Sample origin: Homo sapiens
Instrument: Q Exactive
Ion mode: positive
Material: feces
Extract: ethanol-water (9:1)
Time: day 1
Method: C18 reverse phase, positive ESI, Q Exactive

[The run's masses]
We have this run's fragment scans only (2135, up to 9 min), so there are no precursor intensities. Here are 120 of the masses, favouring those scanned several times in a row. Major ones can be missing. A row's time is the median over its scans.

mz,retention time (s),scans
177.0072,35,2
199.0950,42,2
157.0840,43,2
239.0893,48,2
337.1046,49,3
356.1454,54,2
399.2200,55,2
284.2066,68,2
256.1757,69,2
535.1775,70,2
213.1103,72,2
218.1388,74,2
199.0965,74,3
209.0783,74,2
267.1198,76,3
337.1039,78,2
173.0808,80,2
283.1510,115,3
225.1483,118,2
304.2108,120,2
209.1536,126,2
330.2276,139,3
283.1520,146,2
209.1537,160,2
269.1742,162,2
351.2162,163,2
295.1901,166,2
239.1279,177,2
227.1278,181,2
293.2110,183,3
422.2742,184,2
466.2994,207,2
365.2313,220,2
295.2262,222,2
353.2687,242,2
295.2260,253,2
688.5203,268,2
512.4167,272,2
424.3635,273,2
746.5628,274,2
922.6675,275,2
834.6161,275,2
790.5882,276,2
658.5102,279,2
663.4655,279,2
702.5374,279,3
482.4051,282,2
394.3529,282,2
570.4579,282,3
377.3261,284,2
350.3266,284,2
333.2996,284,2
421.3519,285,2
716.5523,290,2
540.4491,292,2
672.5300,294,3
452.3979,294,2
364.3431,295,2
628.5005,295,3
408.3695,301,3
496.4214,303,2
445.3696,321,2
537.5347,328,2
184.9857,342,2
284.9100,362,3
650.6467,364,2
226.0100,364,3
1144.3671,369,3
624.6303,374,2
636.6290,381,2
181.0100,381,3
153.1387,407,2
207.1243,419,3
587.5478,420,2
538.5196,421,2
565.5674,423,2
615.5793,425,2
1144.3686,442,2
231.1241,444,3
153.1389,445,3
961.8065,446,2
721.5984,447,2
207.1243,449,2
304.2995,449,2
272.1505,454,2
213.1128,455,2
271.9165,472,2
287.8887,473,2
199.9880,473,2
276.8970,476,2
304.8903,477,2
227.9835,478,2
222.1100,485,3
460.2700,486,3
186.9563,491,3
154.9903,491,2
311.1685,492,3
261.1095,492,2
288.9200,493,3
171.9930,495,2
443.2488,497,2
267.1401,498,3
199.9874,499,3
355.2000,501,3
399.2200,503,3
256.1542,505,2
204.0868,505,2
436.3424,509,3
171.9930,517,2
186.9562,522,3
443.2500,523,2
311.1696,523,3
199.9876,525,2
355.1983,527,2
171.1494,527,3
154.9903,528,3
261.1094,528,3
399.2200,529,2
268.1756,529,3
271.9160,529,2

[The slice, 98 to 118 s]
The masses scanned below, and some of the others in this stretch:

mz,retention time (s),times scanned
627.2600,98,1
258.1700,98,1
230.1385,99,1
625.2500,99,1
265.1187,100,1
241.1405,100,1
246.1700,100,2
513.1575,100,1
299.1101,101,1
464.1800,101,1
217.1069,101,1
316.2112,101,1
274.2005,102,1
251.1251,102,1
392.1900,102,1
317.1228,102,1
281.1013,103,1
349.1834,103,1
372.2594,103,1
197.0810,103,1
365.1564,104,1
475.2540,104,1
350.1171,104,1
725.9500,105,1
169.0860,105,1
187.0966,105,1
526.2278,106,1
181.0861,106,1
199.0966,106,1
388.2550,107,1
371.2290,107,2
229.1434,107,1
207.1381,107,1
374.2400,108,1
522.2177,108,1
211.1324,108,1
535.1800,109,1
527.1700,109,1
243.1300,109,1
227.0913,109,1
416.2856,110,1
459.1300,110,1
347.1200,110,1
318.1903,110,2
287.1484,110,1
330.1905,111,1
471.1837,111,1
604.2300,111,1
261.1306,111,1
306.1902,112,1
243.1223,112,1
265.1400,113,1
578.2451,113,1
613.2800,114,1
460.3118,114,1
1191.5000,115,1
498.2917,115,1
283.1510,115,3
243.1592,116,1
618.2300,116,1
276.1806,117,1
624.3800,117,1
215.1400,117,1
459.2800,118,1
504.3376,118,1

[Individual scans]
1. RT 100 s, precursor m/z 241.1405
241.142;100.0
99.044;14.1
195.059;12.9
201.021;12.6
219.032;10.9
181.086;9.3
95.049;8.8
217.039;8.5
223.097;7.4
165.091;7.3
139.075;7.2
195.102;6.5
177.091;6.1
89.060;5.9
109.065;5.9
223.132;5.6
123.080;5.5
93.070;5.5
Fragments with one fitting formula: 89.060 C4H9O2+. Formula: undetermined. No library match.

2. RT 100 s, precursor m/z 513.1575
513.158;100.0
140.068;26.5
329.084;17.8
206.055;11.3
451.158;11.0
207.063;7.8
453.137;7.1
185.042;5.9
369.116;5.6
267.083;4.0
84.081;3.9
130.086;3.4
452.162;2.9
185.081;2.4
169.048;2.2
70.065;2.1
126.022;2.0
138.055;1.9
Mass differences fit C2H4O2 to 453.137. Fragments with one fitting formula: 84.081 C5H10N+, 70.065 C4H8N+. Formula: undetermined. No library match.

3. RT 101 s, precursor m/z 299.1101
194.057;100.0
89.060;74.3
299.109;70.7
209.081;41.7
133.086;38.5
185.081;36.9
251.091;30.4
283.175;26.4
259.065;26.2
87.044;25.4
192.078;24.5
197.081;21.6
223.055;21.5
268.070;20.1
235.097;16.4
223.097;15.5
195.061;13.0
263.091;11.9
Likely formula C12H20O7 ([M+Na]+, ion C12H20NaO7+). This ion alone may not settle the call. (p = 0.71).
Peaks:
87.044 = C4H7O2+
89.060 = C4H9O2+
133.086 = C6H13O3+
185.081 = C9H13O4+
192.078 = C11H12O3+•
194.057 = C10H10O4+•
197.081 = C10H13O4+
209.081 = C11H13O4+
223.097 = C12H15O4+
299.109 = C12H20NaO7+ (precursor)

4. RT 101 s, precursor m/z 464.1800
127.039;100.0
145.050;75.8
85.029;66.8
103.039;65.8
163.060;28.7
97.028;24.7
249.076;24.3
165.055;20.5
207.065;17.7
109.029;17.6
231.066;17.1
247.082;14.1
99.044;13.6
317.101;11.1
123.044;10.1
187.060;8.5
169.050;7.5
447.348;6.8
Tentatively COc1cc(OC2OC(COC(=O)CC(C)(O)CC(=O)O)C(O)C(O)C2O)ccc1O or a related isomer (C19H26O12, [M+NH4]+). (p = 0.51).
Possible structures for C19H26O12 [M+NH4]+ (probability):
COc1cc(OC2OC(COC(=O)CC(C)(O)CC(=O)O)C(O)C(O)C2O)ccc1O: 28%
something else: 72%
Peaks:
85.029 = C4H5O2+
97.028 = C5H5O2+
99.044 = C5H7O2+
103.039 = C4H7O3+
109.029 = C6H5O2+
123.044 = C7H7O2+
127.039 = C6H7O3+
145.050 = C6H9O4+
163.060 = C6H11O5+
165.055 = C9H9O3+
169.050 = C8H9O4+
187.060 = C8H11O5+
207.065 = C11H11O4+
231.066 = C13H11O4+
247.082 = C10H15O7+
249.076 = C13H13O5+
317.101 = C17H17O6+

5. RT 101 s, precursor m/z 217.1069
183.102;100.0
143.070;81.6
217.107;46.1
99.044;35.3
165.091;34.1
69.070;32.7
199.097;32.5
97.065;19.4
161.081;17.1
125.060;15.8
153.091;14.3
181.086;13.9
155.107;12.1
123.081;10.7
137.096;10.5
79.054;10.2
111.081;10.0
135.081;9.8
Composition C10H17O5+; not identified further. (p = 0.97).
Peaks:
69.070 = C5H9+
79.054 = C6H7+
97.065 = C6H9O+
99.044 = C5H7O2+
111.081 = C7H11O+
123.081 = C8H11O+ (C2H6O4 lost)
125.060 = C7H9O2+ (C3H8O3 lost)
135.081 = C9H11O+
137.096 = C9H13O+ (CH4O4 lost)
143.070 = C7H11O3+ (C3H6O2 lost)
153.091 = C9H13O2+ (CH2O2 + H2O lost)
155.107 = C9H15O2+ (CH2O3 lost)
161.081 = C7H13O4+ (C3H4O lost)
181.086 = C10H13O3+ (2 H2O lost)
199.097 = C10H15O4+ (H2O lost)
217.107 = C10H17O5+ (precursor)

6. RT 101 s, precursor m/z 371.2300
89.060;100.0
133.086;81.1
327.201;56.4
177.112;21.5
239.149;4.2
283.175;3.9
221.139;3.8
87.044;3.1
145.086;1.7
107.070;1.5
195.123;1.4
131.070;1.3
[M+H]+ of C16H34O9: Octaethylene glycol, OCCOCCOCCOCCOCCOCCOCCOCCO. (p = 0.90). Class: Organooxygen compounds.
Possible structures for C16H34O9 [M+H]+ (probability):
Octaethylene glycol, OCCOCCOCCOCCOCCOCCOCCOCCO: 90%
something else: 10%
Peaks:
89.060 = C4H9O2+
133.086 = C6H13O3+
177.112 = C8H17O4+
239.149 = C10H23O6+
327.201 = C14H31O8+ (C2H4O lost)

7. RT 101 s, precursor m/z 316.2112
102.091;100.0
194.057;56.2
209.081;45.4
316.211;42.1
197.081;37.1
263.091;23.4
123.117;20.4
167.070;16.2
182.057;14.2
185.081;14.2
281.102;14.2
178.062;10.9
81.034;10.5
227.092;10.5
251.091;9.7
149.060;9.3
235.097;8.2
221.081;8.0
Composition C16H30NO5+; not identified further. This scan alone may not settle the call. Much of the strong signal is not assigned to this ion.

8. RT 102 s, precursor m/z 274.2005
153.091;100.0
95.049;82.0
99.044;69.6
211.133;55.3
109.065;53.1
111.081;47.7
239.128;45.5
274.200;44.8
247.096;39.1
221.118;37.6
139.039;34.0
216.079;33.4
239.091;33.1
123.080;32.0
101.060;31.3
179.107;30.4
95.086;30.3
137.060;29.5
Best ion formula, uncertain: C14H28NO4+. This scan alone may not settle the call. (p = 0.90).
Peaks:
95.049 = C6H7O+
95.086 = C7H11+
99.044 = C5H7O2+
101.060 = C5H9O2+
109.065 = C7H9O+
111.081 = C7H11O+
123.080 = C8H11O+
137.060 = C8H9O2+
139.039 = C7H7O3+
179.107 = C11H15O2+
211.133 = C12H19O3+
274.200 = C14H28NO4+ (precursor)

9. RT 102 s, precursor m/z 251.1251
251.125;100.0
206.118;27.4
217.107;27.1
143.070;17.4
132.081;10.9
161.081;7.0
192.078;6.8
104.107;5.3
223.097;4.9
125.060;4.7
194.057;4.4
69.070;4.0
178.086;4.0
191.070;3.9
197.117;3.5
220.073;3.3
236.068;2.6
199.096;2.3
Best ion formula, uncertain: C12H20NaO4+. This scan alone may not settle the call.

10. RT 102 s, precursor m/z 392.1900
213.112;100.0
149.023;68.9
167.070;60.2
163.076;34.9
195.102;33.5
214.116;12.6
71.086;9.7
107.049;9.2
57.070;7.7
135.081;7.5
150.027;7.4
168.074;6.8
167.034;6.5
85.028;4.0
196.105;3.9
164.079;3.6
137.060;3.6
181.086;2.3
Tentatively Dihydrosyringin, COc1cc(CCCO)cc(OC)c1OC1OC(CO)C(O)C(O)C1O or a related isomer (C17H26O9, [M+NH4]+). (p = 0.62). Class: Organooxygen compounds.
Peaks:
57.070 = C4H9+
71.086 = C5H11+
85.028 = C4H5O2+
107.049 = C7H7O+
135.081 = C9H11O+
149.023 = C8H5O3+
163.076 = C10H11O2+
167.034 = C8H7O4+
167.070 = C9H11O3+
195.102 = C11H15O3+
213.112 = C11H17O4+

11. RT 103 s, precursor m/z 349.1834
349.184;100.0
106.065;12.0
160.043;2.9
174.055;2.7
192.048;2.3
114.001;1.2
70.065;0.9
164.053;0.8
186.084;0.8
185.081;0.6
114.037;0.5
Composition C14H30NaO8+; not identified further. This ion alone may not settle the call.

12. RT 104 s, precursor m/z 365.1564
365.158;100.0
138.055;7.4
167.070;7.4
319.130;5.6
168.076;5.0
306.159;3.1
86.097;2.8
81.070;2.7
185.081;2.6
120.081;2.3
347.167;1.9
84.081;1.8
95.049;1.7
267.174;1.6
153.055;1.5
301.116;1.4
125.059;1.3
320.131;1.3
Best ion formula, uncertain: C15H21N6O5+. This spectrum alone may not be enough to confirm it. (p = 0.55).
Peaks:
81.070 = C6H9+
84.081 = C5H10N+
86.097 = C5H12N+
95.049 = C6H7O+
120.081 = C8H10N+
125.059 = C7H9O2+
138.055 = C7H8NO2+
153.055 = C8H9O3+
167.070 = C9H11O3+
301.116 = C14H15N5O3+•
319.130 = C14H17N5O4+•
365.158 = C15H21N6O5+ (precursor)

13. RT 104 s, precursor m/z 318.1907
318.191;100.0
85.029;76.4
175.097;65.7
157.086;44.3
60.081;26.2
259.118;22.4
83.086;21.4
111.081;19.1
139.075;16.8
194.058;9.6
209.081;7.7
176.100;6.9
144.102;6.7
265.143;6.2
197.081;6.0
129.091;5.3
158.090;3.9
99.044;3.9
Fragments are those of a acylcarnitine. Mass fits CAR 8:1;O2, C15H27NO6, as [M+H]+.
Peaks:
60.081 = C3H10N+
83.086 = C6H11+
85.029 = C4H5O2+
99.044 = C5H7O2+
111.081 = C7H11O+
129.091 = C7H13O2+
139.075 = C8H11O2+
144.102 = C7H14NO2+
157.086 = C8H13O3+
175.097 = C8H15O4+
259.118 = C12H19O6+ (C3H9N lost)
265.143 = C15H21O4+ (2 H2O + NH3 lost)
318.191 = C15H28NO6+ (precursor)

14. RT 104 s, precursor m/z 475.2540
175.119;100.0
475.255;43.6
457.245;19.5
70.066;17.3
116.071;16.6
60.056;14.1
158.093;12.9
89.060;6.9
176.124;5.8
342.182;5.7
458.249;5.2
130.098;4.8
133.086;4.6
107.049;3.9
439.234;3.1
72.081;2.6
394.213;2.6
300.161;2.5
Mass differences fit H2O to 457.245. Fragments with one fitting formula: 116.071 C5H10NO2+, 89.060 C4H9O2+, 70.066 C4H8N+. Candidate ion formulas, none certain: C24H35N4O6+ 0.18. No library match.

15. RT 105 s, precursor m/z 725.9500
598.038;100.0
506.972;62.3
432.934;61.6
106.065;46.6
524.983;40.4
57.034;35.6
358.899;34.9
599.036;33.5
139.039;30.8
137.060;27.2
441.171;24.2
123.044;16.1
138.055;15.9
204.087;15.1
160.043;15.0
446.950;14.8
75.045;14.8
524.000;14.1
Fragments with one fitting formula: 106.065 C7H8N+, 75.045 C3H7O2+, 57.034 C3H5O+. Formula: undetermined. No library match.

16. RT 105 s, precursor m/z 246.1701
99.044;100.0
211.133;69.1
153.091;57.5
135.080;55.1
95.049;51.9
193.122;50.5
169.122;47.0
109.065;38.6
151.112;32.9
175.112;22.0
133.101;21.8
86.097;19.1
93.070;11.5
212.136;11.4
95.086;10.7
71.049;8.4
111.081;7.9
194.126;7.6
Likely formula C12H20O4 ([M+NH4]+, ion C12H24NO4+). (p = 0.97).
Peaks:
71.049 = C4H7O+
93.070 = C7H9+
95.049 = C6H7O+
95.086 = C7H11+
99.044 = C5H7O2+
109.065 = C7H9O+
111.081 = C7H11O+
133.101 = C10H13+
135.080 = C9H11O+
151.112 = C10H15O+
153.091 = C9H13O2+
169.122 = C10H17O2+ (C2H7NO2 lost)
175.112 = C12H15O+
193.122 = C12H17O2+ (2 H2O + NH3 lost)
211.133 = C12H19O3+ (H2O + NH3 lost)

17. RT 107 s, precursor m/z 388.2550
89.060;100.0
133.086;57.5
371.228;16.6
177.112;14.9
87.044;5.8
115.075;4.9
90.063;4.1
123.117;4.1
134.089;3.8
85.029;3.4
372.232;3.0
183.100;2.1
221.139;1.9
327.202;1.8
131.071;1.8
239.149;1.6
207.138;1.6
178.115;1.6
Tentatively Octaethylene glycol, OCCOCCOCCOCCOCCOCCOCCOCCO (C16H34O9, [M+NH4]+). (p = 0.51). Class: Organooxygen compounds.
Possible structures for C16H34O9 [M+NH4]+ (probability):
Octaethylene glycol, OCCOCCOCCOCCOCCOCCOCCOCCO: 51%
something else: 49%
Peaks:
87.044 = C4H7O2+
89.060 = C4H9O2+
115.075 = C6H11O2+
123.117 = C9H15+
133.086 = C6H13O3+
177.112 = C8H17O4+
371.228 = C16H35O9+ (NH3 lost)

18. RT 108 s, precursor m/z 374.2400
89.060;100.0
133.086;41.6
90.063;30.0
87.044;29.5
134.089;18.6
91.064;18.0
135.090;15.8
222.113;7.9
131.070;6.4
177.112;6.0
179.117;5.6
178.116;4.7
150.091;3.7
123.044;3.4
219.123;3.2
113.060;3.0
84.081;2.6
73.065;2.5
Fragments with one fitting formula: 89.060 C4H9O2+, 87.044 C4H7O2+. Formula: undetermined. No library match.

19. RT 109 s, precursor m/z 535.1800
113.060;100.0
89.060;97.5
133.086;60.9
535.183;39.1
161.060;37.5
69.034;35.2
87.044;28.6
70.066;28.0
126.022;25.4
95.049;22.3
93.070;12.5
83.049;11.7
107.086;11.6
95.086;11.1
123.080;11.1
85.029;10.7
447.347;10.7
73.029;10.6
Fragments with one fitting formula: 107.086 C8H11+, 95.086 C7H11+, 93.070 C7H9+, 89.060 C4H9O2+, 87.044 C4H7O2+, 85.029 C4H5O2+, 73.029 C3H5O2+, 70.066 C4H8N+, 69.034 C4H5O+. Candidate ion formulas, none certain: C18H35N2O14S+ 0.15. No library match.

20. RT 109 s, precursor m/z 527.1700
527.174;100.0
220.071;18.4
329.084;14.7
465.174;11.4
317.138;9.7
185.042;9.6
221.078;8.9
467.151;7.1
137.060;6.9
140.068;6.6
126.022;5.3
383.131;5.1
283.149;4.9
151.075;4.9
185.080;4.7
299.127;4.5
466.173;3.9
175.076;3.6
Mass differences fit C2H4O2 to 467.151. Formula: undetermined. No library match.

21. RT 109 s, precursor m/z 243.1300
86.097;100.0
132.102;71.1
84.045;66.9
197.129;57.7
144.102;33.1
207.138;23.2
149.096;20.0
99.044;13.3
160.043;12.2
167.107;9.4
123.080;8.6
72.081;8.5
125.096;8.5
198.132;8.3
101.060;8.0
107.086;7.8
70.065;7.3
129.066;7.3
Fragments with one fitting formula: 86.097 C5H12N+, 72.081 C4H10N+, 70.065 C4H8N+. Formula: undetermined. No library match.

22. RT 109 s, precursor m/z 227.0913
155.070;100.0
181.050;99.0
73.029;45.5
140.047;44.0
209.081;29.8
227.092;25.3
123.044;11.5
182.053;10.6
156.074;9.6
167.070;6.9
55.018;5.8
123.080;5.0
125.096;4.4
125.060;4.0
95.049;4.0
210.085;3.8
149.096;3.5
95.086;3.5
Likely formula C11H14O5 ([M+H]+, ion C11H15O5+). (p = 0.99). Class: Organooxygen compounds.
Possible structures for C11H14O5 [M+H]+ (probability):
COc1cc(C(=O)CCO)cc(OC)c1O: 44%
COc1cc(C(=O)CCO)cc(CO)c1O: 3%
something else: 53%
Peaks:
55.018 = C3H3O+
73.029 = C3H5O2+
95.049 = C6H7O+
123.044 = C7H7O2+
123.080 = C8H11O+
125.060 = C7H9O2+
125.096 = C8H13O+
140.047 = C7H8O3+•
155.070 = C8H11O3+ (C3H4O2 lost)
167.070 = C9H11O3+ (C2H4O2 lost)
181.050 = C9H9O4+ (C2H6O lost)
209.081 = C11H13O4+ (H2O lost)
227.092 = C11H15O5+ (precursor)

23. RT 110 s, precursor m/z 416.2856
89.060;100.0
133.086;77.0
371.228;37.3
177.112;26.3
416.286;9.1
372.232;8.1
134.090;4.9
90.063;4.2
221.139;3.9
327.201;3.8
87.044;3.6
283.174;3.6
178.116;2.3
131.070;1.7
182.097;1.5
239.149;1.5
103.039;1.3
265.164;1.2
Likely formula C18H38O9 ([M+NH4]+, ion C18H42NO9+). (p = 0.84). Class: Organooxygen compounds.
Possible structures for C18H38O9 [M+NH4]+ (probability):
3,6,9,12,15,18,21,24-octaoxahexacosan-1-ol, CCOCCOCCOCCOCCOCCOCCOCCOCCO: 41%
something else: 59%
Peaks:
89.060 = C4H9O2+
133.086 = C6H13O3+
177.112 = C8H17O4+
371.228 = C16H35O9+ (C2H7N lost)
416.286 = C18H42NO9+ (precursor)

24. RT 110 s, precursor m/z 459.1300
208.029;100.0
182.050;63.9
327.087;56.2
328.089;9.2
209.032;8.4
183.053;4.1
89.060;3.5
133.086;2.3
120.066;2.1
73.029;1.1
Likely CSc1nc(NC(=O)NC(C(=O)O)C(C)O)c2ncn(C3OC(CO)C(O)C3O)c2n1 (C16H22N6O8S, [M+H]+). (p = 0.74). Class: Purine nucleosides.
Possible structures for C16H22N6O8S [M+H]+ (probability):
CSc1nc(NC(=O)NC(C(=O)O)C(C)O)c2ncn(C3OC(CO)C(O)C3O)c2n1: 74%
something else: 26%
Peaks:
182.050 = C6H8N5S+
327.087 = C11H15N6O4S+

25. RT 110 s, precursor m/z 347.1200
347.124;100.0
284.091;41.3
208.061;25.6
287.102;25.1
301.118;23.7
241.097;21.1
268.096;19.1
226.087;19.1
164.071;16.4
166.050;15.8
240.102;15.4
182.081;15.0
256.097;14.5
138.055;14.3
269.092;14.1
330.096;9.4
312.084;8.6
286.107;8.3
Mass differences fit H2O + NH3 to 312.084. Formula: undetermined. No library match.

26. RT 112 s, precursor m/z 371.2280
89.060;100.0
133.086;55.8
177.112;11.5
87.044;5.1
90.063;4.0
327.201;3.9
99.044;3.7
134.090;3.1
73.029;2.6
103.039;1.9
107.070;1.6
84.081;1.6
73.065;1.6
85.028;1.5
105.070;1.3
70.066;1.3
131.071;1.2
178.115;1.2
[M+H]+ of C16H34O9: Octaethylene glycol, OCCOCCOCCOCCOCCOCCOCCOCCO. (p = 0.91). Class: Organooxygen compounds.
Possible structures for C16H34O9 [M+H]+ (probability):
Octaethylene glycol, OCCOCCOCCOCCOCCOCCOCCOCCO: 91%
something else: 9%
Peaks:
87.044 = C4H7O2+
89.060 = C4H9O2+
133.086 = C6H13O3+
177.112 = C8H17O4+

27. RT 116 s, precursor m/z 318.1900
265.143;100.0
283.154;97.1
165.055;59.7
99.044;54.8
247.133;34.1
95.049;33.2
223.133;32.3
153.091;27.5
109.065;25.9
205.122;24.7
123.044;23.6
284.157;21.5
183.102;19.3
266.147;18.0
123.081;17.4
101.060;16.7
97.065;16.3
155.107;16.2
Likely formula C15H24O6 ([M+NH4]+, ion C15H28NO6+). (p = 0.94).
Peaks:
95.049 = C6H7O+
97.065 = C6H9O+
99.044 = C5H7O2+
101.060 = C5H9O2+
109.065 = C7H9O+
123.044 = C7H7O2+
123.081 = C8H11O+
153.091 = C9H13O2+
155.107 = C9H15O2+
165.055 = C9H9O3+
183.102 = C10H15O3+
205.122 = C13H17O2+
223.133 = C13H19O3+
247.133 = C15H19O3+
265.143 = C15H21O4+ (2 H2O + NH3 lost)
283.154 = C15H23O5+ (H2O + NH3 lost)

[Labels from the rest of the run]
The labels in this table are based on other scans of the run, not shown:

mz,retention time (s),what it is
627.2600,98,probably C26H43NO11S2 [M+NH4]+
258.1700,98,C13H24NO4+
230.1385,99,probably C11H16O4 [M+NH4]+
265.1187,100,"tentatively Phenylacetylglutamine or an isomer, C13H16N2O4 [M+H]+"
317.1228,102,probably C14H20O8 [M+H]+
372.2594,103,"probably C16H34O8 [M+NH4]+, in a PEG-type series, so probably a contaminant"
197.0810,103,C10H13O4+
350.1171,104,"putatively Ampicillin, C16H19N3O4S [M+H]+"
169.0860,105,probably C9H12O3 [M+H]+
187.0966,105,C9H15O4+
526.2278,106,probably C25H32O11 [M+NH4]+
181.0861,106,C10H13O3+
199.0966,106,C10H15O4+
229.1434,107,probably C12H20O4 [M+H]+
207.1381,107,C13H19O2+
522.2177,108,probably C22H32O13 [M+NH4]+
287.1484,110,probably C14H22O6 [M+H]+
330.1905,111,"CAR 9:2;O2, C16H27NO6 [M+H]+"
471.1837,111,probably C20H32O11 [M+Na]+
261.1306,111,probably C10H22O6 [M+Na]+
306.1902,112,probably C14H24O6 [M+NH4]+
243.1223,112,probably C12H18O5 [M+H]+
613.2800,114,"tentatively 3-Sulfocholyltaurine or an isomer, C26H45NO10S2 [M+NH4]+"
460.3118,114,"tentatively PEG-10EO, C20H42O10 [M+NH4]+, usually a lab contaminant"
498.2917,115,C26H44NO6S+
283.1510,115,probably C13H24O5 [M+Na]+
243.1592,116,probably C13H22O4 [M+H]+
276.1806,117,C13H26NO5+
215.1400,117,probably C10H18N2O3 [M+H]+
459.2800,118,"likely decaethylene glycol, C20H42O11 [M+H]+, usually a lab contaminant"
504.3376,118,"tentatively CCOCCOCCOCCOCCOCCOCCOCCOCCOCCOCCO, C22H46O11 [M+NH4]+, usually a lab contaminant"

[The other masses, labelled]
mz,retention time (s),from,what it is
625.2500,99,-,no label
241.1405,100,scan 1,no label
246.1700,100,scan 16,probably C12H20O4 [M+NH4]+
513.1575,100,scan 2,no label
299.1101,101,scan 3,probably C12H20O7 [M+Na]+
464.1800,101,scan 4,"tentatively COc1cc(OC2OC(COC(=O)CC(C)(O)CC(=O)O)C(O)C(O)C2O)ccc1O or an isomer, C19H26O12 [M+NH4]+"
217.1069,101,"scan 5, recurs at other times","C10H17O5+ (perhaps background, or a peak's tail)"
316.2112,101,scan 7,probably C16H30NO5+ (the spectrum may be mixed)
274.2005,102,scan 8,tentatively C14H28NO4+
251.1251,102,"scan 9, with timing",probably [M+Na]+ of the molecule that gives 246.1700 (C12H20O4)
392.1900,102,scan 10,"tentatively Dihydrosyringin or an isomer, C17H26O9 [M+NH4]+"
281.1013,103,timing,probably [M+H-2H2O]+ of the molecule that gives 317.1228 (C14H20O8)
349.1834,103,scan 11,probably C14H30NaO8+
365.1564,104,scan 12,tentatively C15H21N6O5+
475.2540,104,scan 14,no label
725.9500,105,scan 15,no label
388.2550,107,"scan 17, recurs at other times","tentatively Octaethylene glycol, C16H34O9 [M+NH4]+, usually a lab contaminant (perhaps background, or a peak's tail)"
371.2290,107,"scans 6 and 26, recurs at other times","Octaethylene glycol, C16H34O9 [M+H]+, usually a lab contaminant (perhaps background, or a peak's tail)"
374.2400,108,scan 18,no label
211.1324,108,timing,probably [M+H-H2O]+ of the molecule that gives 229.1434 (C12H20O4)
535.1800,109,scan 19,no label
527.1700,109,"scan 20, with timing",probably [M+Na]+ of the molecule that gives 522.2177 (C22H32O13)
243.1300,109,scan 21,no label
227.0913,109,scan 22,probably C11H14O5 [M+H]+
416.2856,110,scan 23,"probably C18H38O9 [M+NH4]+, in a PEG-type series, so probably a contaminant"
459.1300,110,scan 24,"likely CSc1nc(NC(=O)NC(C(=O)O)C(C)O)c2ncn(C3OC(CO)C(O)C3O)c2n1, C16H22N6O8S [M+H]+"
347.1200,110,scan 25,no label
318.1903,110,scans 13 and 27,"CAR 8:1;O2, C15H27NO6 [M+H]+"
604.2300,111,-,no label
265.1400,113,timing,probably [M+Na]+ of the molecule that gives 243.1592 (C13H22O4)
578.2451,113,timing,probably [M+H-H2O]+ of the molecule that gives 613.2800 (tentatively 3-Sulfocholyltaurine or an isomer)
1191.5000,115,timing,probably [2M+H]+ of the molecule that gives 613.2800 (tentatively 3-Sulfocholyltaurine or an isomer)
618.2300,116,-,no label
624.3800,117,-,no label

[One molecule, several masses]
- At 100 s, 2 masses probably come from one molecule, C12H20O4: 246.1700 [M+NH4]+ and 251.1251 [M+Na]+.
- At 102 s, 2 masses probably come from one molecule, C14H20O8: 317.1228 [M+H]+ and 281.1013 [M+H-2H2O]+.
- At 107 s, 2 masses probably come from one molecule, C12H20O4: 229.1434 [M+H]+ and 211.1324 [M+H-H2O]+.
- At 108 s, 2 masses probably come from one molecule, C22H32O13: 522.2177 [M+NH4]+ and 527.1700 [M+Na]+.
- At 114 s, 3 masses probably come from one molecule, tentatively 3-Sulfocholyltaurine or an isomer (C26H45NO10S2): 613.2800 [M+NH4]+, 578.2451 [M+H-H2O]+ and 1191.5000 [2M+H]+.
- At 116 s, 2 masses probably come from one molecule, C13H22O4: 243.1592 [M+H]+ and 265.1400 [M+Na]+.